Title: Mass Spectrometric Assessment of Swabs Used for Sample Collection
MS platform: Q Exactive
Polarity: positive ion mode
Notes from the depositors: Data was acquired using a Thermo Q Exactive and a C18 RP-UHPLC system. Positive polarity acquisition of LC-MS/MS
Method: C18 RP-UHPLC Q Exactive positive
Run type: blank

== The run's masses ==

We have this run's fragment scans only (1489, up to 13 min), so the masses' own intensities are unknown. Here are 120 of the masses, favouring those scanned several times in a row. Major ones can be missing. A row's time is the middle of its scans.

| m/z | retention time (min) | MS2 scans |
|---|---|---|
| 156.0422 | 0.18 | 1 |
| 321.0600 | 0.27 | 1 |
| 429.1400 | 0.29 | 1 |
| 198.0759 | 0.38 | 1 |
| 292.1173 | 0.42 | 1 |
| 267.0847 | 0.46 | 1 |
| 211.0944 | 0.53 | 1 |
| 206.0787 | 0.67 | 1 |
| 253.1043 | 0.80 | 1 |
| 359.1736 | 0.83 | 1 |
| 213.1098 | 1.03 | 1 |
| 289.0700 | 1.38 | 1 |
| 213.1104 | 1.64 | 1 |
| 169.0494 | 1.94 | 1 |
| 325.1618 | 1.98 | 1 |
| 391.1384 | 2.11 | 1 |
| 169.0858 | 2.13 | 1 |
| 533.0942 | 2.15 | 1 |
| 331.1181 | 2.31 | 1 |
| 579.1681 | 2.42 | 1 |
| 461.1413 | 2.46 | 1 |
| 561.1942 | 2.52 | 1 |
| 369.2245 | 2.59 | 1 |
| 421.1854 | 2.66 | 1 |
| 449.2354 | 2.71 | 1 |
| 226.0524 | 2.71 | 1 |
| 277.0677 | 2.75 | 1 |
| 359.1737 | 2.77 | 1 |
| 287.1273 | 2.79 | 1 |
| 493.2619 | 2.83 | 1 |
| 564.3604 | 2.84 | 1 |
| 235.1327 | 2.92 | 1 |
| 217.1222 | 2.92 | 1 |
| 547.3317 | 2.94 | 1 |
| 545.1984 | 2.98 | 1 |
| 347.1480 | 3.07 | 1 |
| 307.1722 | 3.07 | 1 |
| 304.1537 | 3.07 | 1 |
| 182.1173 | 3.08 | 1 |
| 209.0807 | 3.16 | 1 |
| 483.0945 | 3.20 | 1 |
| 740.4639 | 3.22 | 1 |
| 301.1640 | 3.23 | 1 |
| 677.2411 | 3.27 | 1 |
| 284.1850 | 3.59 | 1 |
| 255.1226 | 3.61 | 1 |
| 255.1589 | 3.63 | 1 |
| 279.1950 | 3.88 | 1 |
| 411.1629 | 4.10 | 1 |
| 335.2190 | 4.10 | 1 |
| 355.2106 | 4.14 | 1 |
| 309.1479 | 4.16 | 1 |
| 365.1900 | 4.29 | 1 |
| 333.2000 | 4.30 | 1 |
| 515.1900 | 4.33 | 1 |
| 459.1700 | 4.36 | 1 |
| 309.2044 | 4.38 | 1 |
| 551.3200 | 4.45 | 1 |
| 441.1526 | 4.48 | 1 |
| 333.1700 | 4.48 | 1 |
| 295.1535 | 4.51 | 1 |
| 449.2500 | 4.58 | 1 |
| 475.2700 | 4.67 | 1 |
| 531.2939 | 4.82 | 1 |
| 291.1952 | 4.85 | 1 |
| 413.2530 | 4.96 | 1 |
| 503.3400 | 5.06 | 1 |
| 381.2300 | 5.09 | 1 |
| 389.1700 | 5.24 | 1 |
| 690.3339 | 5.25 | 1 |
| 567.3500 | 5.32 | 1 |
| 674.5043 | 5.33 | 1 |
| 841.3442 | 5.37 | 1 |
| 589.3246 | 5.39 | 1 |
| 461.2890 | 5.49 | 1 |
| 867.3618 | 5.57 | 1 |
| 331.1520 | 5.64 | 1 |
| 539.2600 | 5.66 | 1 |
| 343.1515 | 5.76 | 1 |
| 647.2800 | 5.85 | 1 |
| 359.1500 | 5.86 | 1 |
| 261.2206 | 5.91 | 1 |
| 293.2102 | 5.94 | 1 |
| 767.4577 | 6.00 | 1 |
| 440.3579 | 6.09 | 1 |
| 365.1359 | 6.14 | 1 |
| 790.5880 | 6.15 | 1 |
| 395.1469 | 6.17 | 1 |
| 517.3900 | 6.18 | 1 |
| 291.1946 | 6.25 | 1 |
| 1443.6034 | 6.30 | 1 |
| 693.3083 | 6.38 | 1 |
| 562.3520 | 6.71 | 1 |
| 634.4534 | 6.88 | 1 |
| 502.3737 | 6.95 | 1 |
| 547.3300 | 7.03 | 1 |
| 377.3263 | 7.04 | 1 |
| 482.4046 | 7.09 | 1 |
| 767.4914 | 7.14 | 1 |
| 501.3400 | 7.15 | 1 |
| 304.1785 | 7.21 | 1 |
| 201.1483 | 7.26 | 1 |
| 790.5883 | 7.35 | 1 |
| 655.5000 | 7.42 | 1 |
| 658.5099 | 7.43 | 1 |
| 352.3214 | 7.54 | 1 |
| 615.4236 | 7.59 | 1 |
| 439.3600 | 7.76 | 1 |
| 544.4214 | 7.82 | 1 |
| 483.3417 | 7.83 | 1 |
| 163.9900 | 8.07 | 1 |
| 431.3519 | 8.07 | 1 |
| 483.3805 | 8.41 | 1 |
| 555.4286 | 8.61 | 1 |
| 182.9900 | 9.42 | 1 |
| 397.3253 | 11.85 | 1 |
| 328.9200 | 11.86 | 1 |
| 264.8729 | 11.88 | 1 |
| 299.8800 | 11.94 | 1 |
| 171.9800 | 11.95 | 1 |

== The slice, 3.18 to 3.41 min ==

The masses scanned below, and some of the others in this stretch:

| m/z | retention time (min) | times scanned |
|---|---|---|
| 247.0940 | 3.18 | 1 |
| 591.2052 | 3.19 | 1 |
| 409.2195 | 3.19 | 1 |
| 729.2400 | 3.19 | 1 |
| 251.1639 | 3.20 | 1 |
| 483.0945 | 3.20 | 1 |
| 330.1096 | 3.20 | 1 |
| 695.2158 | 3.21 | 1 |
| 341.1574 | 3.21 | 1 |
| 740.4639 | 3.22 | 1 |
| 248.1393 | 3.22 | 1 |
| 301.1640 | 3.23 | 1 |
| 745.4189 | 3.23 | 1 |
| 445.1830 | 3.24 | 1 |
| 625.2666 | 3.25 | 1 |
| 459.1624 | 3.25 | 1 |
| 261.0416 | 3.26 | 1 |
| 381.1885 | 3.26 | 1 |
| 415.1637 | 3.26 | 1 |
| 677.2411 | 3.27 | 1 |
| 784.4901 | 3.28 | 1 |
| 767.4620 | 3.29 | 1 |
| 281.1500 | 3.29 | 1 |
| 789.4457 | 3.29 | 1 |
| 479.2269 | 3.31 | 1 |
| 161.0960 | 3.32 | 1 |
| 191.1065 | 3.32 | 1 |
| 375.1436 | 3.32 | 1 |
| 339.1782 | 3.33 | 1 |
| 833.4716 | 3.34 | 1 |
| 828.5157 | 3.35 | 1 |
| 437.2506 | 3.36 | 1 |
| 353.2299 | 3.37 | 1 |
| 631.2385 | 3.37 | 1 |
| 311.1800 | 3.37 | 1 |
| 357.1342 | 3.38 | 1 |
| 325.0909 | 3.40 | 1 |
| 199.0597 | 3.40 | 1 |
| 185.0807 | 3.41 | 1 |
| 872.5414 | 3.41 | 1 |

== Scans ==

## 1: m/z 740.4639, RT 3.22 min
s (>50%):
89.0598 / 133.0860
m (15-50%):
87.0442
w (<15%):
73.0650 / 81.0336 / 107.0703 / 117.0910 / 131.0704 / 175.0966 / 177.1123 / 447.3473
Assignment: [M+NH4]+ of C32H66O17, probably HO-PEG16-OH, OCCOCCOCCOCCOCCOCCOCCOCCOCCOCCOCCOCCOCCOCCOCCOCCO. Confidence 0.84. Class: Organooxygen compounds.
Annotated peaks: 87.0442 = C4H7O2+; 89.0598 = C4H9O2+ (*CCOCCO); 131.0704 = C6H11O3+; 133.0860 = C6H13O3+ (*CCOCCOCCO); 177.1123 = C8H17O4+ (*CCOCCOCCOCCO)
Structure candidates for C32H66O17 [M+NH4]+, most likely first: HO-PEG16-OH, OCCOCCOCCOCCOCCOCCOCCOCCOCCOCCOCCOCCOCCOCCOCCOCCO: 0.84; something else: 0.16

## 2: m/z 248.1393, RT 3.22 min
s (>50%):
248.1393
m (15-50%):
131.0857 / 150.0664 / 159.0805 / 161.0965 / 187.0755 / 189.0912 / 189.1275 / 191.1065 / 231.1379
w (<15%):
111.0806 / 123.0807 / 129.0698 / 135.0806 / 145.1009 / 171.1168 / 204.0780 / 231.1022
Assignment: [M+H]+ of C13H17N3O2; best candidate, uncertain: 3,N4-4-Oxo-(2E)-nonenal-cytosine, CCCCCC(=O)Cc1cnc2cc[nH]c(=O)n12. Confidence 0.51.
Annotated peaks: 111.0806 = C7H11O+ (C6H7N3O lost); 123.0807 = C8H11O+ (C5H7N3O lost); 129.0698 = C10H9+ (C3H9N3O2 lost); 131.0857 = C10H11+ (C3H7N3O2 lost); 135.0806 = C9H11O+ (C4H7N3O lost); 145.1009 = C11H13+ (C2H5N3O2 lost); 150.0664 = C7H8N3O+ (C6H10O lost); 159.0805 = C11H11O+ (C2H7N3O lost); 161.0965 = C11H13O+ (C2H5N3O lost); 187.0755 = C12H11O2+ (CH7N3 lost); 189.0912 = C12H13O2+ (CH5N3 lost); 191.1065 = C12H15O2+ (CH3N3 lost); 204.0780 = C10H10N3O2+ (C3H8 lost); 231.1379 = C13H17N3O+•; 248.1393 = precursor
Structure candidates for C13H17N3O2 [M+H]+, most likely first: 3,N4-4-Oxo-(2E)-nonenal-cytosine, CCCCCC(=O)Cc1cnc2cc[nH]c(=O)n12: 0.51; 2-ethyl-N-(2-oxo-1,3-dihydrobenzimidazol-5-yl)butanamide, CCC(CC)C(=O)Nc1ccc2[nH]c(=O)[nH]c2c1: 0.04; something else: 0.45

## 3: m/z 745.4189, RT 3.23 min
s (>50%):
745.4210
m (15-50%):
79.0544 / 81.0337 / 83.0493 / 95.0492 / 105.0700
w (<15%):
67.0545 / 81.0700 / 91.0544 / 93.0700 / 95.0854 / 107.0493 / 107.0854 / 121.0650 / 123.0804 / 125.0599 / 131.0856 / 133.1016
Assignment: Appears at about the same time as scan 1, and together they fit one molecule, C32H66O17, as [M+NH4]+ there and [M+Na]+ here. [M+Na]+ of C32H66O17, probably HO-PEG16-OH, OCCOCCOCCOCCOCCOCCOCCOCCOCCOCCOCCOCCOCCOCCOCCOCCO. Another ion of the same compound would help confirm this. Confidence 0.78.
Annotated peaks: 67.0545 = C5H7+; 79.0544 = C6H7+; 81.0337 = C5H5O+; 81.0700 = C6H9+; 83.0493 = C5H7O+; 91.0544 = C7H7+; 93.0700 = C7H9+; 95.0492 = C6H7O+; 95.0854 = C7H11+; 105.0700 = C8H9+; 107.0493 = C7H7O+; 107.0854 = C8H11+; 121.0650 = C8H9O+; 123.0804 = C8H11O+; 125.0599 = C7H9O2+; 131.0856 = C10H11+; 133.1016 = C10H13+; 745.4210 = precursor

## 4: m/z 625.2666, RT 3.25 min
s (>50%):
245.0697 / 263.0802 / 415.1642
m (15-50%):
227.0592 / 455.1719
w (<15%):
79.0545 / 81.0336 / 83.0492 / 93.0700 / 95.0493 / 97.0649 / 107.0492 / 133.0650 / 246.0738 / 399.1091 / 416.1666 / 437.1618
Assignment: Low-mass fragments fit 107.0492 C7H7O+, 83.0492 C5H7O+, 81.0336 C5H5O+.

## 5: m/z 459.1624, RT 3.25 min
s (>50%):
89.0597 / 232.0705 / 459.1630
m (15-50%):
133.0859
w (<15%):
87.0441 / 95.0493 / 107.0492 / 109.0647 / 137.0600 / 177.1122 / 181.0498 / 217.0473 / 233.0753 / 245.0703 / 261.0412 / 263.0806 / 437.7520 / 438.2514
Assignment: [M+Na]+ of C22H28O9; best candidate, uncertain: COc1cc(C(O)C(CO)Oc2c(OC)cc(C=CCO)cc2OC)cc(OC)c1O. Confidence 0.50.
Annotated peaks: 87.0441 = C4H7O2+; 89.0597 = C4H9O2+; 95.0493 = C6H7O+; 133.0859 = C6H13O3+; 177.1122 = C8H17O4+; 181.0498 = C9H9O4+; 232.0705 = C11H13NaO4+•; 459.1630 = precursor
Structure candidates for C22H28O9 [M+Na]+, most likely first: COc1cc(C(O)C(CO)Oc2c(OC)cc(C=CCO)cc2OC)cc(OC)c1O: 0.50; something else: 0.50

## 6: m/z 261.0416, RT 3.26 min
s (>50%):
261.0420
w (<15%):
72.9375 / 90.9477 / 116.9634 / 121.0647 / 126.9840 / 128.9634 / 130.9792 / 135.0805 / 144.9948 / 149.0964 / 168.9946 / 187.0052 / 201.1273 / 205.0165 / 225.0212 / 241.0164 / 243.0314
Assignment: Likely iron adduct ion: FeC9H17O5+. Confidence 0.73.

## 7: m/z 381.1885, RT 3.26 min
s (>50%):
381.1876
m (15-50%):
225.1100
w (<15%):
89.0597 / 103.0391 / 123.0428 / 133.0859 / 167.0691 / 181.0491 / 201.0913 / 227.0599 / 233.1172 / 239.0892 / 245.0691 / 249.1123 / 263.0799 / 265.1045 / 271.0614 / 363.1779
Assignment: Ion C18H30NaO7+, likely [M+Na]+ of C18H30O7; structure open. Confidence 0.70.
Annotated peaks: 89.0597 = C4H9O2+; 103.0391 = C4H7O3+; 133.0859 = C6H13O3+; 181.0491 = C9H9O4+; 201.0913 = C13H13O2+; 225.1100 = C10H18NaO4+ (C8H12O3 lost); 239.0892 = C10H16NaO5+ (C8H14O2 lost); 265.1045 = C12H18NaO5+ (C6H12O2 lost); 363.1779 = C18H28NaO6+ (H2O lost); 381.1876 = precursor

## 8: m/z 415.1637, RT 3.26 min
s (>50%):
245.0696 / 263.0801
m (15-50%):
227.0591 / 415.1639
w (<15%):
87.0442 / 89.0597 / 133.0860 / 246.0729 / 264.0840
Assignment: Formula candidates: C17H27N4O6S+, score 0.16. Low-mass fragments fit 89.0597 C4H9O2+.

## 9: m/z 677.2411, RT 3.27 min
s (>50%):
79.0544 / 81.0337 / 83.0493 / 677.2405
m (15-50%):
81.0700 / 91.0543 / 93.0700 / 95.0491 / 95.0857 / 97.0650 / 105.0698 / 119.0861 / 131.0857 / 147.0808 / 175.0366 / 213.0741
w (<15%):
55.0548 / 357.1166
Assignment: Ion C31H42NaO15+, likely [M+Na]+ of C31H42O15; structure open. Confidence 0.78.
Annotated peaks: 55.0548 = C4H7+; 79.0544 = C6H7+; 81.0337 = C5H5O+; 81.0700 = C6H9+; 83.0493 = C5H7O+; 91.0543 = C7H7+; 93.0700 = C7H9+; 95.0491 = C6H7O+; 95.0857 = C7H11+; 97.0650 = C6H9O+; 105.0698 = C8H9+; 119.0861 = C9H11+; 131.0857 = C10H11+; 147.0808 = C10H11O+; 175.0366 = C8H8NaO3+; 213.0741 = C8H14NaO5+; 677.2405 = precursor

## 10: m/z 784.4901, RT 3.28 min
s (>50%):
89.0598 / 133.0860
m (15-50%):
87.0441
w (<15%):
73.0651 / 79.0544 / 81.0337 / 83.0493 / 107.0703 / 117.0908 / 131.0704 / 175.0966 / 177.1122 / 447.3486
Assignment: [M+NH4]+ of C34H70O18, probably HO-PEG17-OH, OCCOCCOCCOCCOCCOCCOCCOCCOCCOCCOCCOCCOCCOCCOCCOCCOCCO. Confidence 0.87. Class: Organooxygen compounds.
Annotated peaks: 81.0337 = C5H5O+; 87.0441 = C4H7O2+; 89.0598 = C4H9O2+ (*CCOCCO); 131.0704 = C6H11O3+; 133.0860 = C6H13O3+ (*CCOCCOCCO); 177.1122 = C8H17O4+ (*CCOCCOCCOCCO)
Structure candidates for C34H70O18 [M+NH4]+, most likely first: HO-PEG17-OH, OCCOCCOCCOCCOCCOCCOCCOCCOCCOCCOCCOCCOCCOCCOCCOCCOCCO: 0.87; something else: 0.13

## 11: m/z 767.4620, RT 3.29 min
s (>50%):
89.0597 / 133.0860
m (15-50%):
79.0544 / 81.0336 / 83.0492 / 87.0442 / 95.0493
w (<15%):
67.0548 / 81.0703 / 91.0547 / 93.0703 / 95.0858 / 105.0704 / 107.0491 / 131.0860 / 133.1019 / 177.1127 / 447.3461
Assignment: Appears at about the same time as scan 10, and together they fit one molecule, C34H70O18, as [M+NH4]+ there and [M+H]+ here. So this ion is probably C34H71O18+.
Annotated peaks: 67.0548 = C5H7+; 79.0544 = C6H7+; 81.0336 = C5H5O+; 81.0703 = C6H9+; 83.0492 = C5H7O+; 87.0442 = C4H7O2+; 89.0597 = C4H9O2+; 91.0547 = C7H7+; 93.0703 = C7H9+; 95.0493 = C6H7O+; 95.0858 = C7H11+; 105.0704 = C8H9+; 107.0491 = C7H7O+; 131.0860 = C10H11+; 133.0860 = C6H13O3+; 133.1019 = C10H13+; 177.1127 = C8H17O4+

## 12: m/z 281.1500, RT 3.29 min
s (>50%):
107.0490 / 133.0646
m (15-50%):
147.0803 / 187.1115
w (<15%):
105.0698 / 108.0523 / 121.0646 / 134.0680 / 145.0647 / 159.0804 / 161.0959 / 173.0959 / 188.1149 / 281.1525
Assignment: Formula candidates: C12H26O5P+, score 0.10.

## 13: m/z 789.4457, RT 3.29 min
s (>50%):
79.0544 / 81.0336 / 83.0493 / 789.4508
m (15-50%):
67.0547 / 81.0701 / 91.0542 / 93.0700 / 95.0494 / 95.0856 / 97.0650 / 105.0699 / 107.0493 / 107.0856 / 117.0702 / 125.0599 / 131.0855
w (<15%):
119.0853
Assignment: Appears at about the same time as scan 10, and together they fit one molecule, C34H70O18, as [M+NH4]+ there and [M+Na]+ here. [M+Na]+ of C34H70O18, probably HO-PEG17-OH, OCCOCCOCCOCCOCCOCCOCCOCCOCCOCCOCCOCCOCCOCCOCCOCCOCCO. Another ion of the same compound would help confirm this. Confidence 0.81.
Annotated peaks: 67.0547 = C5H7+; 79.0544 = C6H7+; 81.0336 = C5H5O+; 81.0701 = C6H9+; 83.0493 = C5H7O+; 91.0542 = C7H7+; 93.0700 = C7H9+; 95.0494 = C6H7O+; 95.0856 = C7H11+; 97.0650 = C6H9O+; 105.0699 = C8H9+; 107.0493 = C7H7O+; 107.0856 = C8H11+; 117.0702 = C9H9+; 119.0853 = C9H11+; 125.0599 = C7H9O2+; 131.0855 = C10H11+; 789.4508 = precursor

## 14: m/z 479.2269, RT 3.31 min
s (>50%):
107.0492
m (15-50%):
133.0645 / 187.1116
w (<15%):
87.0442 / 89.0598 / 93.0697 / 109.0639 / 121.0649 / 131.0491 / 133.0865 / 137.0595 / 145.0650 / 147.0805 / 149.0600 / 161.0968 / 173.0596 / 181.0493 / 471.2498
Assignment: Ion C25H35O9+, likely [M+H]+ of C25H34O9; structure open. Confidence 0.95.
Annotated peaks: 87.0442 = C4H7O2+; 89.0598 = C4H9O2+; 107.0492 = C7H7O+; 121.0649 = C8H9O+; 133.0645 = C9H9O+; 147.0805 = C10H11O+; 149.0600 = C9H9O2+; 161.0968 = C11H13O+; 181.0493 = C9H9O4+; 187.1116 = C13H15O+

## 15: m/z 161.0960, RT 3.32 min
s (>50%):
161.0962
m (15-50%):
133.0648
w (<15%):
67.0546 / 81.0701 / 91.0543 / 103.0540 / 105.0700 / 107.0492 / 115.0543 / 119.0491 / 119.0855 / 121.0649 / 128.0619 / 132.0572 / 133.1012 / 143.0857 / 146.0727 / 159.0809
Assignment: Ion formula C11H13O+; adduct and structure open. Confidence 1.00.
Annotated peaks: 67.0546 = C5H7+ (C6H6O lost); 81.0701 = C6H9+ (C5H4O lost); 91.0543 = C7H7+ (C4H6O lost); 103.0540 = C8H7+ (C3H6O lost); 105.0700 = C8H9+ (C3H4O lost); 107.0492 = C7H7O+ (C4H6 lost); 115.0543 = C9H7+ (C2H6O lost); 119.0491 = C8H7O+ (C3H6 lost); 119.0855 = C9H11+ (C2H2O lost); 121.0649 = C8H9O+ (C3H4 lost); 132.0572 = C9H8O+•; 133.0648 = C9H9O+ (C2H4 lost); 133.1012 = C10H13+ (CO lost); 143.0857 = C11H11+ (H2O lost); 146.0727 = C10H10O+•; 161.0962 = precursor

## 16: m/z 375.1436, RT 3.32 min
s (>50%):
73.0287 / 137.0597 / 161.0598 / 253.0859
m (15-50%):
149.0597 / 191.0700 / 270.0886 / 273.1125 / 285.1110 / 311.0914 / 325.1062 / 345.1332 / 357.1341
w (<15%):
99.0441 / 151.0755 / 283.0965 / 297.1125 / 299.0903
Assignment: Ion formula C20H23O7+; adduct and structure open. Confidence 0.99.
Annotated peaks: 73.0287 = C3H5O2+; 99.0441 = C5H7O2+; 137.0597 = C8H9O2+; 149.0597 = C9H9O2+; 151.0755 = C9H11O2+; 161.0598 = C10H9O2+; 191.0700 = C11H11O3+ (C9H12O4 lost); 253.0859 = C16H13O3+ (C4H10O4 lost); 270.0886 = C16H14O4+•; 273.1125 = C16H17O4+ (C4H6O3 lost); 283.0965 = C17H15O4+ (C3H8O3 lost); 285.1110 = C17H17O4+ (C3H6O3 lost); 297.1125 = C18H17O4+ (C2H6O3 lost); 299.0903 = C17H15O5+ (C3H8O2 lost); 311.0914 = C18H15O5+; 325.1062 = C19H17O5+; 345.1332 = C19H21O6+ (CH2O lost); 357.1341 = C20H21O6+ (H2O lost)

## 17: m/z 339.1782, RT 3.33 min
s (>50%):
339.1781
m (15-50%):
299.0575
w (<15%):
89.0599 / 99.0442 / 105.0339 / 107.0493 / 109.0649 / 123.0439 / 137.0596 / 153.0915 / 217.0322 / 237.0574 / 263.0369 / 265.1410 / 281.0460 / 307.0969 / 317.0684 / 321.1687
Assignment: Mass differences fit H2O to 321.1687. Low-mass fragments fit 109.0649 C7H9O+, 107.0493 C7H7O+, 99.0442 C5H7O2+, 89.0599 C4H9O2+.

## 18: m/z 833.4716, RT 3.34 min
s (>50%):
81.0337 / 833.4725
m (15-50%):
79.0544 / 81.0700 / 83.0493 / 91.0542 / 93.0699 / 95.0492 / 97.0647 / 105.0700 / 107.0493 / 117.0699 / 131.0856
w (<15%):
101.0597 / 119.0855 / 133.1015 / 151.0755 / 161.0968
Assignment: [M+Na]+ of C36H74O19; best candidate, uncertain: OCCOCCOCCOCCOCCOCCOCCOCCOCCOCCOCCOCCOCCOCCOCCOCCOCCOCCO. Another ion of the same compound would help confirm this. Confidence 0.64.
Annotated peaks: 79.0544 = C6H7+; 81.0337 = C5H5O+; 81.0700 = C6H9+; 83.0493 = C5H7O+; 91.0542 = C7H7+; 93.0699 = C7H9+; 95.0492 = C6H7O+; 97.0647 = C6H9O+; 101.0597 = C5H9O2+; 105.0700 = C8H9+; 107.0493 = C7H7O+; 117.0699 = C9H9+; 119.0855 = C9H11+; 131.0856 = C10H11+; 133.1015 = C10H13+; 151.0755 = C9H11O2+; 161.0968 = C11H13O+; 833.4725 = precursor

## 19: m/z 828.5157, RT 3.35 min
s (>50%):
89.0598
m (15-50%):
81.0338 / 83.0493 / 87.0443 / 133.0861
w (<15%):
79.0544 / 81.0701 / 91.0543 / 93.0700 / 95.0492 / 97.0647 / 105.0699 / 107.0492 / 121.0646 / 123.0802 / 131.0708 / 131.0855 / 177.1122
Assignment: Appears at about the same time as scan 18, and together they fit one molecule, C36H74O19, as [M+Na]+ there and [M+NH4]+ here. [M+NH4]+ of C36H74O19; best candidate, uncertain: OCCOCCOCCOCCOCCOCCOCCOCCOCCOCCOCCOCCOCCOCCOCCOCCOCCOCCO. Confidence 0.64. Class: Organooxygen compounds. This scan alone may not settle the call.
Annotated peaks: 79.0544 = C6H7+; 81.0338 = C5H5O+; 81.0701 = C6H9+; 83.0493 = C5H7O+; 87.0443 = C4H7O2+; 89.0598 = C4H9O2+; 91.0543 = C7H7+; 93.0700 = C7H9+; 95.0492 = C6H7O+; 105.0699 = C8H9+; 123.0802 = C8H11O+; 131.0855 = C10H11+; 133.0861 = C6H13O3+; 177.1122 = C8H17O4+
Structure candidates for C36H74O19 [M+NH4]+, most likely first: OCCOCCOCCOCCOCCOCCOCCOCCOCCOCCOCCOCCOCCOCCOCCOCCOCCOCCO: 0.64; something else: 0.36

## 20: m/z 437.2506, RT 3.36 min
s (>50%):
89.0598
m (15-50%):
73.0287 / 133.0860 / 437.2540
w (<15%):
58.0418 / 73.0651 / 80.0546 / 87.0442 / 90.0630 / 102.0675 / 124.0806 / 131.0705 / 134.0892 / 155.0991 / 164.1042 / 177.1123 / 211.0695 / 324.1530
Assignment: Formula candidates: C22H38NaO7+, score 0.13. Low-mass fragments fit 89.0598 C4H9O2+, 87.0442 C4H7O2+, 73.0287 C3H5O2+.

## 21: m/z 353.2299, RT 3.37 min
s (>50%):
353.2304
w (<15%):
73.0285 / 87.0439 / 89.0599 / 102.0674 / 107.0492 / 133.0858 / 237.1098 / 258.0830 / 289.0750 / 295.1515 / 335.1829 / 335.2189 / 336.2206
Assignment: Ion C18H34NaO5+, likely [M+Na]+ of C18H34O5; structure open. Confidence 0.93.
Annotated peaks: 73.0285 = C3H5O2+; 87.0439 = C4H7O2+; 107.0492 = C7H7O+; 237.1098 = C11H18NaO4+ (C7H16O lost); 295.1515 = C14H24NaO5+ (C4H10 lost); 335.2189 = C18H32NaO4+ (H2O lost); 353.2304 = precursor

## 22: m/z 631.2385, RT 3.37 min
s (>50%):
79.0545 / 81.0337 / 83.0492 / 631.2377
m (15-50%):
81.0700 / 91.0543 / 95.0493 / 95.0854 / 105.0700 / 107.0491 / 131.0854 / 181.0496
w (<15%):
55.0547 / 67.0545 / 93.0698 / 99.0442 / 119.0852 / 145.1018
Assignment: Formula candidates: C32H39O13+, score 0.71. Top candidate: [M+H]+ of C32H38O13. If C32H39O13+: assigned ions: 181.0496 C9H9O4+, 145.1018 C11H13+, 131.0854 C10H11+, 119.0852 C9H11+, 107.0491 C7H7O+, 105.0700 C8H9+, 99.0442 C5H7O2+, 95.0854 C7H11+, 95.0493 C6H7O+, 93.0698 C7H9+, 91.0543 C7H7+, 83.0492 C5H7O+, 81.0700 C6H9+, 81.0337 C5H5O+, 79.0545 C6H7+, 67.0545 C5H7+, 55.0547 C4H7+.

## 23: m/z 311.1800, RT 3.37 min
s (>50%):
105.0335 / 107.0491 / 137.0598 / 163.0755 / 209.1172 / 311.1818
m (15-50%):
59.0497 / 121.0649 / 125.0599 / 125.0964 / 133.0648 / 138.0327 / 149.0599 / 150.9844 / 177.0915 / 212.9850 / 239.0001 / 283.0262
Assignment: Low-mass fragments fit 125.0964 C8H13O+, 125.0599 C7H9O2+, 121.0649 C8H9O+, 59.0497 C3H7O+.

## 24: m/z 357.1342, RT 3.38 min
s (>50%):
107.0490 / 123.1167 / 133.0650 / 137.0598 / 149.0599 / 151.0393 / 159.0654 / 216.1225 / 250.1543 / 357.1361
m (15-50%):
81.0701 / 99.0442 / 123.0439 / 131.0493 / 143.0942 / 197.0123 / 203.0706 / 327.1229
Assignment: Mass differences fit CH2O to 327.1229. Low-mass fragments fit 123.1167 C9H15+, 99.0442 C5H7O2+, 81.0701 C6H9+.

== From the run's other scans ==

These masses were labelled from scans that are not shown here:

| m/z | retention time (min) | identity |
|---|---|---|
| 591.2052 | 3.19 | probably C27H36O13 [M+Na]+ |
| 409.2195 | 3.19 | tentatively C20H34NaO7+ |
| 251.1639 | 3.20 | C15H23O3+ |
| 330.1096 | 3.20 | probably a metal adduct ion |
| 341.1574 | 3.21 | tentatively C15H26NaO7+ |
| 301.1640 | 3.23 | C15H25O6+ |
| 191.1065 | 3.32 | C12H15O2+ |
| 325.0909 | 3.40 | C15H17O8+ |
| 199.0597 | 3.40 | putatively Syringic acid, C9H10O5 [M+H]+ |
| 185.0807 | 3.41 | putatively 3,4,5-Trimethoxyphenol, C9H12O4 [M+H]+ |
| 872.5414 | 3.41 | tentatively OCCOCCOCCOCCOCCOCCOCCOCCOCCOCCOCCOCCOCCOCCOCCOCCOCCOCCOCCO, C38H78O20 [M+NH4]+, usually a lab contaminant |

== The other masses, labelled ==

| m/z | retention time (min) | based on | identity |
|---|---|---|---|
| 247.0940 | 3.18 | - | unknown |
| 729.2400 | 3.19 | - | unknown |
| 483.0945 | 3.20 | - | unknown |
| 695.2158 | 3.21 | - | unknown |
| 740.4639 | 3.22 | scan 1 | likely HO-PEG16-OH, C32H66O17 [M+NH4]+, usually a lab contaminant |
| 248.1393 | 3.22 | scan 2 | tentatively 3,N4-4-Oxo-(2E)-nonenal-cytosine, C13H17N3O2 [M+H]+ |
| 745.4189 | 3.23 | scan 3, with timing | probably [M+Na]+ of the molecule that gives 740.4639 (likely HO-PEG16-OH), usually a lab contaminant |
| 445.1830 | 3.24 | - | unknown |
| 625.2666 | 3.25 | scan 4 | unknown |
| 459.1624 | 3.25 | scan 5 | tentatively COc1cc(C(O)C(CO)Oc2c(OC)cc(C=CCO)cc2OC)cc(OC)c1O, C22H28O9 [M+Na]+ |
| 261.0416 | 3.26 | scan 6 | probably an iron adduct ion |
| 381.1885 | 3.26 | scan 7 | probably C18H30O7 [M+Na]+ |
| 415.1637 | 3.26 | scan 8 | unknown |
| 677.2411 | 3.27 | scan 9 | probably C31H42O15 [M+Na]+ |
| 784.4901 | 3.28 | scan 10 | likely HO-PEG17-OH, C34H70O18 [M+NH4]+, usually a lab contaminant |
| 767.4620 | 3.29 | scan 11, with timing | probably [M+H]+ of the molecule that gives 784.4901 (likely HO-PEG17-OH), usually a lab contaminant |
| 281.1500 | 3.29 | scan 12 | unknown |
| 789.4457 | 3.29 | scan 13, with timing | probably [M+Na]+ of the molecule that gives 784.4901 (likely HO-PEG17-OH), usually a lab contaminant |
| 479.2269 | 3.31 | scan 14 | probably C25H34O9 [M+H]+ |
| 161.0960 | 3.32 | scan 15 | C11H13O+ |
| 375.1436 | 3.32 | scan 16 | C20H23O7+ |
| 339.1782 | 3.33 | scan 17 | unknown |
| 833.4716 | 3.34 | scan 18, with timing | probably [M+Na]+ of the molecule that gives 828.5157 (C36H74O19), usually a lab contaminant |
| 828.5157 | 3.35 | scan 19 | tentatively OCCOCCOCCOCCOCCOCCOCCOCCOCCOCCOCCOCCOCCOCCOCCOCCOCCOCCO, C36H74O19 [M+NH4]+, usually a lab contaminant |
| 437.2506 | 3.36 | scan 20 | unknown |
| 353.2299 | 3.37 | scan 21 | probably C18H34O5 [M+Na]+ |
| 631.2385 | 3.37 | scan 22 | unknown |
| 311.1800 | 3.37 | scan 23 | unknown |
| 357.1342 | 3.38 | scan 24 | unknown |

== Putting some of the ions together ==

- At 3.22 min, 2 masses probably come from one molecule, likely HO-PEG16-OH (C32H66O17), usually a lab contaminant: 740.4639 [M+NH4]+ and 745.4189 [M+Na]+.
- At 3.28 min, 3 masses probably come from one molecule, likely HO-PEG17-OH (C34H70O18), usually a lab contaminant: 784.4901 [M+NH4]+, 767.4620 [M+H]+ and 789.4457 [M+Na]+.
- At 3.35 min, 2 masses probably come from one molecule, tentatively OCCOCCOCCOCCOCCOCCOCCOCCOCCOCCOCCOCCOCCOCCOCCOCCOCCOCCO (C36H74O19), usually a lab contaminant: 828.5157 [M+NH4]+ and 833.4716 [M+Na]+.